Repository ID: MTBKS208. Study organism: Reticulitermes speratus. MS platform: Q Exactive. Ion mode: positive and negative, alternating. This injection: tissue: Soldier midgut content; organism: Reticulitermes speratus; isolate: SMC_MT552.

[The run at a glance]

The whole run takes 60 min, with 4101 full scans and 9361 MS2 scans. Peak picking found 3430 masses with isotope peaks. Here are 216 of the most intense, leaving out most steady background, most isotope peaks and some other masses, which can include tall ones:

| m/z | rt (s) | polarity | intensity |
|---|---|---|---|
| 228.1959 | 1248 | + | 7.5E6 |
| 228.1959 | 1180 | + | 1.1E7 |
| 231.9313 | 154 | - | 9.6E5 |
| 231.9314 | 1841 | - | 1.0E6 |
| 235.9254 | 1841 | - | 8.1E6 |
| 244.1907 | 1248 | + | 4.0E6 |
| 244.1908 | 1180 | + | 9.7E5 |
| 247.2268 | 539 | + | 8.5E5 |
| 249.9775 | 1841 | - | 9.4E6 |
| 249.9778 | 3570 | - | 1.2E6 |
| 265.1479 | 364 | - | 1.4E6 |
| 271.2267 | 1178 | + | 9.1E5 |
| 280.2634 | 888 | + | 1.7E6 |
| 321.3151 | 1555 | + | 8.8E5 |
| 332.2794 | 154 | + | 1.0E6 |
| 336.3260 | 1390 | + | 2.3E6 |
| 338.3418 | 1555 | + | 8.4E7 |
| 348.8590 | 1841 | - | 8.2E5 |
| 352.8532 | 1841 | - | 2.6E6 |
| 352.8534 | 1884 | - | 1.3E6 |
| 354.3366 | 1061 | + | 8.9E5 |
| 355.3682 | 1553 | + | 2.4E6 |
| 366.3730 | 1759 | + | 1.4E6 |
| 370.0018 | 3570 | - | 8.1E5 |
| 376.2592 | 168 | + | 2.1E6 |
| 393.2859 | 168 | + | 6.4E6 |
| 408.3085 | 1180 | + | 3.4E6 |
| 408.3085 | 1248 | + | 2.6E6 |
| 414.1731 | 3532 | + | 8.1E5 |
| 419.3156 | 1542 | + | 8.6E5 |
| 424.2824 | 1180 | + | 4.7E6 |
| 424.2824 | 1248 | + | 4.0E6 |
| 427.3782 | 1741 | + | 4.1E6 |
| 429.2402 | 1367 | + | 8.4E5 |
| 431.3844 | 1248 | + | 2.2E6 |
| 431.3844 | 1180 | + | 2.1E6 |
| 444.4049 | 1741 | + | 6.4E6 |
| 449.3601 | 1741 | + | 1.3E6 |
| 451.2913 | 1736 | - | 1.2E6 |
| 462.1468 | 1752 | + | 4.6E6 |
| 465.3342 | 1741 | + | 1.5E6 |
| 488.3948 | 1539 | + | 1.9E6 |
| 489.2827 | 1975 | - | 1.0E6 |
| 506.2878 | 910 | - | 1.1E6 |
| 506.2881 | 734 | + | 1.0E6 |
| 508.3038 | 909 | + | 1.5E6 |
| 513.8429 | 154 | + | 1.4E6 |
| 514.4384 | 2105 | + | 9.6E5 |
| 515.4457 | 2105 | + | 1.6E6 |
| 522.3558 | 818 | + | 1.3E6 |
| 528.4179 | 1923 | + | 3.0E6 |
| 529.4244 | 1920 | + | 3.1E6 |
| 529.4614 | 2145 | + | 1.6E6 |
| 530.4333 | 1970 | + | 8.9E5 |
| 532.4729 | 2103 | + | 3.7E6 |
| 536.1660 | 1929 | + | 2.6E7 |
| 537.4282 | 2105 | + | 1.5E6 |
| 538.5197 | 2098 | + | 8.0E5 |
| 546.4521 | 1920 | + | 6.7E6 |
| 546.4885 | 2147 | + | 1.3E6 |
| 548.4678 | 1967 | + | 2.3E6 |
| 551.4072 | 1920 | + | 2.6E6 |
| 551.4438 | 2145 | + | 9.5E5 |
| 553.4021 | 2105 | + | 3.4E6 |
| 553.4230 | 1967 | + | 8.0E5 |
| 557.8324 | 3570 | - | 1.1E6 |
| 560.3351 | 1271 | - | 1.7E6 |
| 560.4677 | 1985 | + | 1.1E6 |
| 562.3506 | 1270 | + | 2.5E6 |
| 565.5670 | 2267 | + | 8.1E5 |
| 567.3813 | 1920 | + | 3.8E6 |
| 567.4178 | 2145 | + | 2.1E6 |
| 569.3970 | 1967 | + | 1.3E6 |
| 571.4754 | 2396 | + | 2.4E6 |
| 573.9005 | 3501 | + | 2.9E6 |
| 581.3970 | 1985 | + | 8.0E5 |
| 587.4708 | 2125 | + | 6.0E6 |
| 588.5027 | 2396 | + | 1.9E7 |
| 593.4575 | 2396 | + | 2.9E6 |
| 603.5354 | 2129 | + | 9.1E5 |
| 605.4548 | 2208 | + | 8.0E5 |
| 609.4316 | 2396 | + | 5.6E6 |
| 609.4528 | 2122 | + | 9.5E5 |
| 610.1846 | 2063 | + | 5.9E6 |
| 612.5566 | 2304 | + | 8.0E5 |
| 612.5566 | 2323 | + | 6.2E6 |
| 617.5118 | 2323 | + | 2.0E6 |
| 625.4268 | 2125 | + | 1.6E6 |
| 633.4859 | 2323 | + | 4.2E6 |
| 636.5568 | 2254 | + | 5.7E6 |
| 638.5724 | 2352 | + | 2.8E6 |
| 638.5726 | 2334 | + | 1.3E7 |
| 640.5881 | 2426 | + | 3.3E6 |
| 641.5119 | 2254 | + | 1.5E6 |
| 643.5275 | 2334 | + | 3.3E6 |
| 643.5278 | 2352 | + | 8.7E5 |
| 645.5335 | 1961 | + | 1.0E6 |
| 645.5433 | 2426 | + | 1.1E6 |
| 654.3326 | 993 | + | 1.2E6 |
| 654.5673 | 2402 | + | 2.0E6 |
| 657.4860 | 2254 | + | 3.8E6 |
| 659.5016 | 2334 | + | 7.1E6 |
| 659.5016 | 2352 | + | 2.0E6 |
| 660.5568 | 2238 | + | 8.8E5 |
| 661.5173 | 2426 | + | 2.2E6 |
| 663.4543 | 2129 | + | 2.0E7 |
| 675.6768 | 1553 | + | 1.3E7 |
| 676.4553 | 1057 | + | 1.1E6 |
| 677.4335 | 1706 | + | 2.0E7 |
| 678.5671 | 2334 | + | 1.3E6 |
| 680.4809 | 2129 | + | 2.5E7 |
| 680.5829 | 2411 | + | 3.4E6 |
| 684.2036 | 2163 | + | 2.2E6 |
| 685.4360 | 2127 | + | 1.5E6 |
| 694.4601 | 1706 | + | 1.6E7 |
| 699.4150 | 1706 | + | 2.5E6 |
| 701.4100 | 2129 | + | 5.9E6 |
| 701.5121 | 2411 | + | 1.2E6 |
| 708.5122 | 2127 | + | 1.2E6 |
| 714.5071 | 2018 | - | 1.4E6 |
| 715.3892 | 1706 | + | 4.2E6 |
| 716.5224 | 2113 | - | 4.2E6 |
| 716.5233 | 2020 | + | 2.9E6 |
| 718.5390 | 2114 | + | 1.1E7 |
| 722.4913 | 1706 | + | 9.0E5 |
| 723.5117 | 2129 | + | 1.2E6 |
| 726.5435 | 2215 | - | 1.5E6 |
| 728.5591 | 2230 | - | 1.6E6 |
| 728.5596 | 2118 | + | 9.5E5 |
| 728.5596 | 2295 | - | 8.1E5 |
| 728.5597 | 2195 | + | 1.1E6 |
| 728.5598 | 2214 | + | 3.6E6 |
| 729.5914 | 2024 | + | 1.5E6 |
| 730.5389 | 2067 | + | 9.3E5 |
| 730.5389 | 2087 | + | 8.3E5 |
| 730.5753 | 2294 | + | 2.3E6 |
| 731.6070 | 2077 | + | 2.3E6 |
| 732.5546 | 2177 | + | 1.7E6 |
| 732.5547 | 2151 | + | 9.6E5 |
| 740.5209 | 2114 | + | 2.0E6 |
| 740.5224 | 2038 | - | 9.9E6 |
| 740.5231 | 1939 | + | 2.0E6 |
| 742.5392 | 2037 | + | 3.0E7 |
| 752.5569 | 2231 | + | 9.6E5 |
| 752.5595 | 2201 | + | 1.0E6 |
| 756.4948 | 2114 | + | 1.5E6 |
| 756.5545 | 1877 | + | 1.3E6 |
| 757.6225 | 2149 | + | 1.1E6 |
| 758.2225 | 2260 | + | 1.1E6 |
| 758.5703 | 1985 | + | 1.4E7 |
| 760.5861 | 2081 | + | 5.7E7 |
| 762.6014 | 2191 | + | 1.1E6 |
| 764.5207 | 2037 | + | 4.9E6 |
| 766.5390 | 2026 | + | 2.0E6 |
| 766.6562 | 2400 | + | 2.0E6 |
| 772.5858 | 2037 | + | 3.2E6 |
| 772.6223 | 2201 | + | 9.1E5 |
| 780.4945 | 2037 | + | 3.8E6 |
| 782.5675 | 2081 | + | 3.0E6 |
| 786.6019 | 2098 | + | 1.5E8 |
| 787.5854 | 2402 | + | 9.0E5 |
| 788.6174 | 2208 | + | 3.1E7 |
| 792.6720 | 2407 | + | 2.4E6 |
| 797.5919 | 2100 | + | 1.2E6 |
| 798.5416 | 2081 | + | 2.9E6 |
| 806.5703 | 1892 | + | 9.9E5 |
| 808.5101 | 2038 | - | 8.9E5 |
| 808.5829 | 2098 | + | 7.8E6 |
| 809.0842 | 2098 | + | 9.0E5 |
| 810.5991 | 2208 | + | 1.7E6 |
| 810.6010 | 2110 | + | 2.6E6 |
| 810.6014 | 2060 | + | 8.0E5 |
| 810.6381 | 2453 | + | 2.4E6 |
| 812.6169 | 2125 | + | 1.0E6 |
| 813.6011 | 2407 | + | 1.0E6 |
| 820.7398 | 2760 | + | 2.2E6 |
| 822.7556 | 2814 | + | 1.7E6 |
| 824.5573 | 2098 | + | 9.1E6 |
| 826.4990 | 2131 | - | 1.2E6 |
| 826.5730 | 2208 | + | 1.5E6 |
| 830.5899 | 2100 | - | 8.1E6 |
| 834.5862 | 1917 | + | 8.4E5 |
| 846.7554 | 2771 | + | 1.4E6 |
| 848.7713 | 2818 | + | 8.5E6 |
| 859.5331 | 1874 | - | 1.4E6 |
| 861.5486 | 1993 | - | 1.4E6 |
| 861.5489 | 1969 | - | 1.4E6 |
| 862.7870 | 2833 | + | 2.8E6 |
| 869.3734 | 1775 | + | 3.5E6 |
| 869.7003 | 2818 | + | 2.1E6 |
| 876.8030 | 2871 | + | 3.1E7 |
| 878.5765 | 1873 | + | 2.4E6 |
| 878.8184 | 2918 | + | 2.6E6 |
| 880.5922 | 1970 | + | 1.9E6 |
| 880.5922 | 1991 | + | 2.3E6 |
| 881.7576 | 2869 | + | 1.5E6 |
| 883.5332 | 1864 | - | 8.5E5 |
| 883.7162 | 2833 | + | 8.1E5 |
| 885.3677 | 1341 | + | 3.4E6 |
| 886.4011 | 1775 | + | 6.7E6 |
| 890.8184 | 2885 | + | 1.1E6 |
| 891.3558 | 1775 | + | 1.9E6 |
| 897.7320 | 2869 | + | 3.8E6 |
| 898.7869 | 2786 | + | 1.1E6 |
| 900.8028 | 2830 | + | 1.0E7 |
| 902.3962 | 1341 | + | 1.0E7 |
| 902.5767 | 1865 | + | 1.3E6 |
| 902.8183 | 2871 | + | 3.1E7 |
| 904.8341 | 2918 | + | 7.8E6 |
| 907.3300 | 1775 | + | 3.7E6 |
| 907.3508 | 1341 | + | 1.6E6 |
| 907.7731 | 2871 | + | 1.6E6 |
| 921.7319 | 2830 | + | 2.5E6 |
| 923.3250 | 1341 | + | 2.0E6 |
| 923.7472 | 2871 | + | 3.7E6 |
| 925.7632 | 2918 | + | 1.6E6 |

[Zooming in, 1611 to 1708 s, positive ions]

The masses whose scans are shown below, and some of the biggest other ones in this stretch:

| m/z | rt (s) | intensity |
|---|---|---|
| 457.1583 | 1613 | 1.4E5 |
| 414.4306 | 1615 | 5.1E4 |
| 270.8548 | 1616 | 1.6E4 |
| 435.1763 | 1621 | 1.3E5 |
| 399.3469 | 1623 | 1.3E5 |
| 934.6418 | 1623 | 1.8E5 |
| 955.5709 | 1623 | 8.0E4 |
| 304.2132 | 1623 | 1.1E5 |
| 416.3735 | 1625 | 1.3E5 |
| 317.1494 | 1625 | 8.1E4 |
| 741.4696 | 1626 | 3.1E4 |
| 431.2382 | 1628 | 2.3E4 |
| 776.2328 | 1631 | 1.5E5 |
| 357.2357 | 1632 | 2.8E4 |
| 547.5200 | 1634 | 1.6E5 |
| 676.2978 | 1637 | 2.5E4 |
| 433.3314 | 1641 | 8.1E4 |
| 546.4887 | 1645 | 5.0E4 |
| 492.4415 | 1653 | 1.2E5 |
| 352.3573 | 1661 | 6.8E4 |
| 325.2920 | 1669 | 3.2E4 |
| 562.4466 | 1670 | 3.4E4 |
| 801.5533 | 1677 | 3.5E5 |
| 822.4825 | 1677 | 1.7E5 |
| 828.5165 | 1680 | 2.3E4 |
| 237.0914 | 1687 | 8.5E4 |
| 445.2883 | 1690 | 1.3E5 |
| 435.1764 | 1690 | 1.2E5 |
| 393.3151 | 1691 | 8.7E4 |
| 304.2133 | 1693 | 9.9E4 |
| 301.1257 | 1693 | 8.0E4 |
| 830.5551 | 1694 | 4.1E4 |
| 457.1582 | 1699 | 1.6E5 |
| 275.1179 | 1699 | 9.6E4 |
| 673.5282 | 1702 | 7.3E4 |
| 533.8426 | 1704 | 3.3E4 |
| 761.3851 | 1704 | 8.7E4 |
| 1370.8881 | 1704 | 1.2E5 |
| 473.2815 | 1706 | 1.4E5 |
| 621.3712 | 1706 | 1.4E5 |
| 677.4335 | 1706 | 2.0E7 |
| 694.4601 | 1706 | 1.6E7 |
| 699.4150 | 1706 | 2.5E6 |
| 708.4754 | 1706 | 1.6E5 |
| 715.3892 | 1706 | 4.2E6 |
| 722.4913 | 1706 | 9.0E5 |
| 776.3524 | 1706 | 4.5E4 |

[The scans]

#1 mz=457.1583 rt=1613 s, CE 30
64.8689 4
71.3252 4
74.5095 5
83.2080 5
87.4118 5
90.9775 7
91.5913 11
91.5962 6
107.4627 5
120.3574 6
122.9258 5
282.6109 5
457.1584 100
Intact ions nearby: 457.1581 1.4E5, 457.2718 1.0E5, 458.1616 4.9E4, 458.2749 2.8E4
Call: The ion is C21H26N2NaO8+. This ion alone may not settle the call.

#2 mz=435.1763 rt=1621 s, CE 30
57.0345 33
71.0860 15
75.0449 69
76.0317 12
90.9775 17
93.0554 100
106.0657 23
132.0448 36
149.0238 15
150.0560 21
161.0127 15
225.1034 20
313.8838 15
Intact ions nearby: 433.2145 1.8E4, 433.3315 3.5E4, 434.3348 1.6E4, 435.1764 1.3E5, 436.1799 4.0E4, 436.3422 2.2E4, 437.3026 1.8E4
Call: Tentative composition C21H27N2O8+.
Peak assignments:
57.0345 C3H5O+
71.0860 C5H11+
75.0449 C3H7O2+
76.0317 C6H4+•
93.0554 C3H9O3+
106.0657 C7H8N+
132.0448 C8H6NO+
149.0238 C8H5O3+
150.0560 C8H8NO2+
225.1034 C14H13N2O+
Chance of each structure for C21H26N2O8 [M+H]+:
O=C(Nc1ccc(Cc2ccc(NC(=O)OCC(O)CO)cc2)cc1)OCC(O)CO (in silico), p=0.18
not listed, p=0.82

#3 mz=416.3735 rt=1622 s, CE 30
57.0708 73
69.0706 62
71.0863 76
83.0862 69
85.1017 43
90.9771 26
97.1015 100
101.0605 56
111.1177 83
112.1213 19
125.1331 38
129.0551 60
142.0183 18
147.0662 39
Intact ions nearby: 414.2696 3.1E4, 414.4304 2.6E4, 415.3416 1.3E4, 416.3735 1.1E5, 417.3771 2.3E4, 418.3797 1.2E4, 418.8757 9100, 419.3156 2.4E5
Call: Ion C24H50NO4+, likely [M+NH4]+ of C24H46O4; structure open. Likely class: Fatty Acyls.
Peak assignments:
57.0708 C4H9+
69.0706 C5H9+
71.0863 C5H11+
83.0862 C6H11+
85.1017 C6H13+
97.1015 C7H13+
101.0605 C5H9O2+
111.1177 C8H15+
125.1331 C9H17+
129.0551 C6H9O3+
147.0662 C6H11O4+
Chance of each structure for C24H46O4 [M+NH4]+:
bis(7-methyloctyl) hexanedioate, CC(C)CCCCCCOC(=O)CCCCC(=O)OCCCCCCC(C)C, p=0.06
6-(2,15-dimethylhexadecan-8-yloxy)-6-oxohexanoic acid, CC(C)CCCCCCC(CCCCCC(C)C)OC(=O)CCCCC(=O)O, p=0.05
not listed, p=0.89

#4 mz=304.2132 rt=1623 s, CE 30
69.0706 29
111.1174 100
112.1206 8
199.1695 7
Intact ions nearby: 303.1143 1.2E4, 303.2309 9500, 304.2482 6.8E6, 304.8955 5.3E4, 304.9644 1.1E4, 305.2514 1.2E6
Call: No confident formula. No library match. The spectrum may be mixed.

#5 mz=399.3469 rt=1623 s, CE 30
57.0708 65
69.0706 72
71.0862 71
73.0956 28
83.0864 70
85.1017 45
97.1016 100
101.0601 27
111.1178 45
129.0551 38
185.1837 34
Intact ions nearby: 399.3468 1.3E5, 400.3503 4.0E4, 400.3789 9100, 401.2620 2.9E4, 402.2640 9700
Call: Appears at about the same time as scan 3, and together they fit one molecule, C24H46O4, as [M+NH4]+ there and [M+H]+ here. That would make the ion C24H47O4+.
Peak assignments:
57.0708 C4H9+
69.0706 C5H9+
71.0862 C5H11+
83.0864 C6H11+
85.1017 C6H13+
97.1016 C7H13+
101.0601 C5H9O2+
111.1178 C8H15+
129.0551 C6H9O3+
Chance of each structure for C24H46O4 [M+H]+:
20-acetyloxyicosyl acetate, CC(=O)OCCCCCCCCCCCCCCCCCCCCOC(C)=O, p=0.06
2-acetyloxyicosyl acetate, CCCCCCCCCCCCCCCCCCC(COC(C)=O)OC(C)=O, p=0.05
not listed, p=0.89

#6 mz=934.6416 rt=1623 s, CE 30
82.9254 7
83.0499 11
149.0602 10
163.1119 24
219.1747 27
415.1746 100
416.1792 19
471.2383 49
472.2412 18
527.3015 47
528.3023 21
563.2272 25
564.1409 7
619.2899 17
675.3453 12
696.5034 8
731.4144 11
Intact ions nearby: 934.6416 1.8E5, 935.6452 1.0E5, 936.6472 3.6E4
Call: Tentative composition C56H88NO10+.

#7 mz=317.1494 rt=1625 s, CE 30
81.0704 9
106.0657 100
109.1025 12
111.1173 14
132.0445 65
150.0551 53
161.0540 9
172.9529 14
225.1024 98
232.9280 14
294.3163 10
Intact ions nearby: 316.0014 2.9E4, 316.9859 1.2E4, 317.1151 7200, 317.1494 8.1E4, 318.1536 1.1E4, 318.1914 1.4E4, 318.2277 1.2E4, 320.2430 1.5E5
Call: Tentative composition C17H21N2O4+. A better scan would help confirm this.
Peak assignments:
81.0704 C6H9+
106.0657 C7H8N+
111.1173 C8H15+
132.0445 C8H6NO+
150.0551 C8H8NO2+
225.1024 C14H13N2O+
Chance of each structure for C17H20N2O4 [M+H]+:
Nc1ccc(Cc2ccc(NC(=O)OCC(O)CO)cc2)cc1 (in silico), p=0.13
not listed, p=0.87

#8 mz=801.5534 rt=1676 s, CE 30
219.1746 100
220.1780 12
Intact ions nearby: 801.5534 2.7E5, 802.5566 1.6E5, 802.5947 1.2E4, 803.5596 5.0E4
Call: [M+NH4]+ of C48H69N3O6; a weak lead is CC(C)(C)c1cc(Cn2c(=O)n(Cc3cc(C(C)(C)C)c(O)c(C(C)(C)C)c3)c(=O)n(Cc3ccc(C(C)(C)C)c(O)c3C(C)(C)C)c2=O)cc(C(C)(C)C)c1O or something close to it. A better scan would help confirm this.
Peak assignments:
219.1746 C15H23O+

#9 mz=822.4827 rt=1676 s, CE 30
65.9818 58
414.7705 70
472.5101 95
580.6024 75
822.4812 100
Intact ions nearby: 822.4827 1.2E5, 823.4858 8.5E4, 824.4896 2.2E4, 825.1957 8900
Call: Elutes with scan 8, and together they fit one molecule, C48H69N3O6, as [M+NH4]+ there and [M+K]+ here. So this ion is probably C48H69KN3O6+.

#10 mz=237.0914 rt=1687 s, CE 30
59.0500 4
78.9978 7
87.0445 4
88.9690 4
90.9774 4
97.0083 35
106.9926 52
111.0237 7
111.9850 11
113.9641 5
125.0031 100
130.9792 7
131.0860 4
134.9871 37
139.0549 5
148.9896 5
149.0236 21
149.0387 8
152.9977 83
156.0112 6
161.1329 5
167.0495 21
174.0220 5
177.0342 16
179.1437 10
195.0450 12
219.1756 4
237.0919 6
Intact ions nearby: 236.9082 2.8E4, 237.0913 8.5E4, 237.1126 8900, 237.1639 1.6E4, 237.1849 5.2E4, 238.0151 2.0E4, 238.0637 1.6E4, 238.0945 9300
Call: No confident formula. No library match. The spectrum may be mixed.

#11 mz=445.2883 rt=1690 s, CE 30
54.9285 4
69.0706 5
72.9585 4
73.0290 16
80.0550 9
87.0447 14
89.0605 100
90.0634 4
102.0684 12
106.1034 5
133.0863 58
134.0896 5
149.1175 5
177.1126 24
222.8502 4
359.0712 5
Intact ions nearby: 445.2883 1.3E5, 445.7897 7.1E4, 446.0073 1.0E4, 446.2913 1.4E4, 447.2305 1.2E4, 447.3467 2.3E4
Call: No confident formula. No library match.

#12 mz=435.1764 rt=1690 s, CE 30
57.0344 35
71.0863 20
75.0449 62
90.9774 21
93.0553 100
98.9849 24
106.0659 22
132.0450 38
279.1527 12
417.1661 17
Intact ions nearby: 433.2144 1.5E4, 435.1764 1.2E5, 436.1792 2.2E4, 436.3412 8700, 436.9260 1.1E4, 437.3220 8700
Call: Tentative composition C21H27N2O8+.
Peak assignments:
57.0344 C3H5O+
71.0863 C5H11+
75.0449 C3H7O2+
93.0553 C3H9O3+
106.0659 C7H8N+
132.0450 C8H6NO+
417.1661 C21H25N2O7+
Chance of each structure for C21H26N2O8 [M+H]+:
O=C(Nc1ccc(Cc2ccc(NC(=O)OCC(O)CO)cc2)cc1)OCC(O)CO (in silico), p=0.18
not listed, p=0.82

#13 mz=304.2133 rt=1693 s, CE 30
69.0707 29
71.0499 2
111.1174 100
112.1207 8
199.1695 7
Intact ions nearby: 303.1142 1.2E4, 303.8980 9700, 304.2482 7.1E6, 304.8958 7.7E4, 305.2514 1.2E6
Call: No confident formula. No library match. The spectrum may be mixed.

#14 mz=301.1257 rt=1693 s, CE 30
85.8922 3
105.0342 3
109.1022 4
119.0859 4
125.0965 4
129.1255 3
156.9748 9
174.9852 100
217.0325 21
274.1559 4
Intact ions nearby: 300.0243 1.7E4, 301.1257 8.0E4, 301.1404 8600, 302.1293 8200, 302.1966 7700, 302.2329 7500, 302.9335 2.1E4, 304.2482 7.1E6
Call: Tentative formulas, best first: C12H22NaO7+ 0.56; C18H21O2S+ 0.32. Top candidate: [M+Na]+ of C12H22O7. Assuming C12H22NaO7+: assigned product ions: 217.0325 C6H10NaO7+, 156.9748 C3H2NaO6+, 125.0965 C8H13O+, 119.0859 C9H11+, 109.1022 C8H13+. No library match.

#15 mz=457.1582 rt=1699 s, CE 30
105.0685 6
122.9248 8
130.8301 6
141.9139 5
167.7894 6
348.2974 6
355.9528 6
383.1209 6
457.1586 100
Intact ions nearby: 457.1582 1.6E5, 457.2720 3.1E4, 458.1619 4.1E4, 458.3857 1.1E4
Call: The ion is C21H26N2NaO8+. This ion alone may not settle the call.

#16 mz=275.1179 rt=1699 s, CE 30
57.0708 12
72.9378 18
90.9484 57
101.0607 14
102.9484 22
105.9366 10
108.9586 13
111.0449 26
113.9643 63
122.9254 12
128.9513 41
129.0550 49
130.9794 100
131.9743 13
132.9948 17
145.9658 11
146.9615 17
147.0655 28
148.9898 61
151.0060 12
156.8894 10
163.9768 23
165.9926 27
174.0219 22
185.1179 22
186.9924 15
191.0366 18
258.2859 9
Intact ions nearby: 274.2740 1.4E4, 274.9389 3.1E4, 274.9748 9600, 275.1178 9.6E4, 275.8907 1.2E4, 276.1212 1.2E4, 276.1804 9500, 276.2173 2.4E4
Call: Likely iron adduct ion: FeC11H25NO3+.

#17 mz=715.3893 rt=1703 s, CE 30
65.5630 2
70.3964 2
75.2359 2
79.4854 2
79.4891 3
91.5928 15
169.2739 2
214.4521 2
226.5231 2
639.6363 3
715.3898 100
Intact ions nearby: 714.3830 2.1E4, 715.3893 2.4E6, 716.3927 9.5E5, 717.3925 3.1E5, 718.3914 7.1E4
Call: Tentative composition C42H61KO5P+. This ion alone may not settle the call.

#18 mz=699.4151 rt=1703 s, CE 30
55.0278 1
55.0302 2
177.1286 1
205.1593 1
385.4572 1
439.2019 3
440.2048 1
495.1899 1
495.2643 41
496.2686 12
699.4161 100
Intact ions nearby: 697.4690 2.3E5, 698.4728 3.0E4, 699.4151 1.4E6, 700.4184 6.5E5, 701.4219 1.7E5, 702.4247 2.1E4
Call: Elutes with scan 17, and together they fit one molecule, C42H61O5P, as [M+K]+ there and [M+Na]+ here. The ion is then C42H61NaO5P+.
Peak assignments:
439.2019 C24H33NaO4P+
495.2643 C28H41NaO4P+
699.4161 precursor

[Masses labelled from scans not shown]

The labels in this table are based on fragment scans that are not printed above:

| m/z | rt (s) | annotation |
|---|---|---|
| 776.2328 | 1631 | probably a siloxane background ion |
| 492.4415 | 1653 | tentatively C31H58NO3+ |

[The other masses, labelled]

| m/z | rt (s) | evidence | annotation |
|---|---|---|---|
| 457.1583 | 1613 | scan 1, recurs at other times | probably C21H26N2NaO8+ (perhaps background, or a peak's tail) |
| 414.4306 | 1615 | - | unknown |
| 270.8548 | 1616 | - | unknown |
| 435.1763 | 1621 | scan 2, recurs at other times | tentatively C21H27N2O8+ (perhaps background, or a peak's tail) |
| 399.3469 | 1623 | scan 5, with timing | probably [M+H]+ of the molecule that gives 416.3735 (C24H46O4) |
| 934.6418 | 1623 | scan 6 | tentatively C56H88NO10+ |
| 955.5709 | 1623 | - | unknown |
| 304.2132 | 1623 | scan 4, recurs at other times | unknown (perhaps background, or a peak's tail) |
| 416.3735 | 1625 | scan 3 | probably C24H46O4 [M+NH4]+ |
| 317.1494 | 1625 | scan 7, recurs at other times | tentatively C17H21N2O4+ (perhaps background, or a peak's tail) |
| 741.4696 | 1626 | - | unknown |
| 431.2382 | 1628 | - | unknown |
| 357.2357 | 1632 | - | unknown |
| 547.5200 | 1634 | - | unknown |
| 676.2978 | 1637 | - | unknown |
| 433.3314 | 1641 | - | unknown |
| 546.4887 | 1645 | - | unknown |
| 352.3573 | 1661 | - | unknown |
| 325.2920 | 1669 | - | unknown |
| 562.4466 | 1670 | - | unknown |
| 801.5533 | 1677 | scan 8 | tentatively CC(C)(C)c1cc(Cn2c(=O)n(Cc3cc(C(C)(C)C)c(O)c(C(C)(C)C)c3)c(=O)n(Cc3ccc(C(C)(C)C)c(O)c3C(C)(C)C)c2=O)cc(C(C)(C)C)c1O or an isomer, C48H69N3O6 [M+NH4]+, usually a lab contaminant |
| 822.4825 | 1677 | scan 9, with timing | probably [M+K]+ of the molecule that gives 801.5533 (C48H69N3O6), usually a lab contaminant |
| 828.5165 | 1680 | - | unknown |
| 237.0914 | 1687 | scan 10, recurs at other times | unknown (perhaps background, or a peak's tail) |
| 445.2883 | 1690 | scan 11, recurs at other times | unknown (perhaps background, or a peak's tail) |
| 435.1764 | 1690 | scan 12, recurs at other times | tentatively C21H27N2O8+ (perhaps background, or a peak's tail) |
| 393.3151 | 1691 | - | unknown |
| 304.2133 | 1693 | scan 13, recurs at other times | unknown (perhaps background, or a peak's tail) |
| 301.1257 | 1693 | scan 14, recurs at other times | unknown (perhaps background, or a peak's tail) |
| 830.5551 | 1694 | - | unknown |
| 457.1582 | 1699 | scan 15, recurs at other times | probably C21H26N2NaO8+ (perhaps background, or a peak's tail) |
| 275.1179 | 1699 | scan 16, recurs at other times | probably an iron adduct ion (perhaps background, or a peak's tail) |
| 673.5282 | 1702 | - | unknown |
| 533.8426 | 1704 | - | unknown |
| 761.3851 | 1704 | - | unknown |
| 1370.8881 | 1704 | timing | probably [2M+NH4]+ of the molecule that gives 699.4150 (C42H61O5P) |
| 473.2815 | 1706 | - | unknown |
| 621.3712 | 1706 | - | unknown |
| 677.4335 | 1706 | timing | probably [M+H]+ of the molecule that gives 699.4150 (C42H61O5P) |
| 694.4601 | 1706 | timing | probably [M+NH4]+ of the molecule that gives 699.4150 (C42H61O5P) |
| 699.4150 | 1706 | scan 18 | probably C42H61O5P [M+Na]+ |
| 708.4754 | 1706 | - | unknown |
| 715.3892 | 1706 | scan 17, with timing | probably [M+K]+ of the molecule that gives 699.4150 (C42H61O5P) |
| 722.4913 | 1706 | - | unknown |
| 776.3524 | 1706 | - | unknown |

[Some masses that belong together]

- At 1625 s, 2 masses probably come from one molecule, C24H46O4: 416.3735 [M+NH4]+ and 399.3469 [M+H]+.
- At 1677 s, 2 masses probably come from one molecule, tentatively CC(C)(C)c1cc(Cn2c(=O)n(Cc3cc(C(C)(C)C)c(O)c(C(C)(C)C)c3)c(=O)n(Cc3ccc(C(C)(C)C)c(O)c3C(C)(C)C)c2=O)cc(C(C)(C)C)c1O or an isomer (C48H69N3O6), usually a lab contaminant: 801.5533 [M+NH4]+ and 822.4825 [M+K]+.
- At 1706 s, 5 masses probably come from one molecule, C42H61O5P: 699.4150 [M+Na]+, 677.4335 [M+H]+, 694.4601 [M+NH4]+, 715.3892 [M+K]+ and 1370.8881 [2M+NH4]+.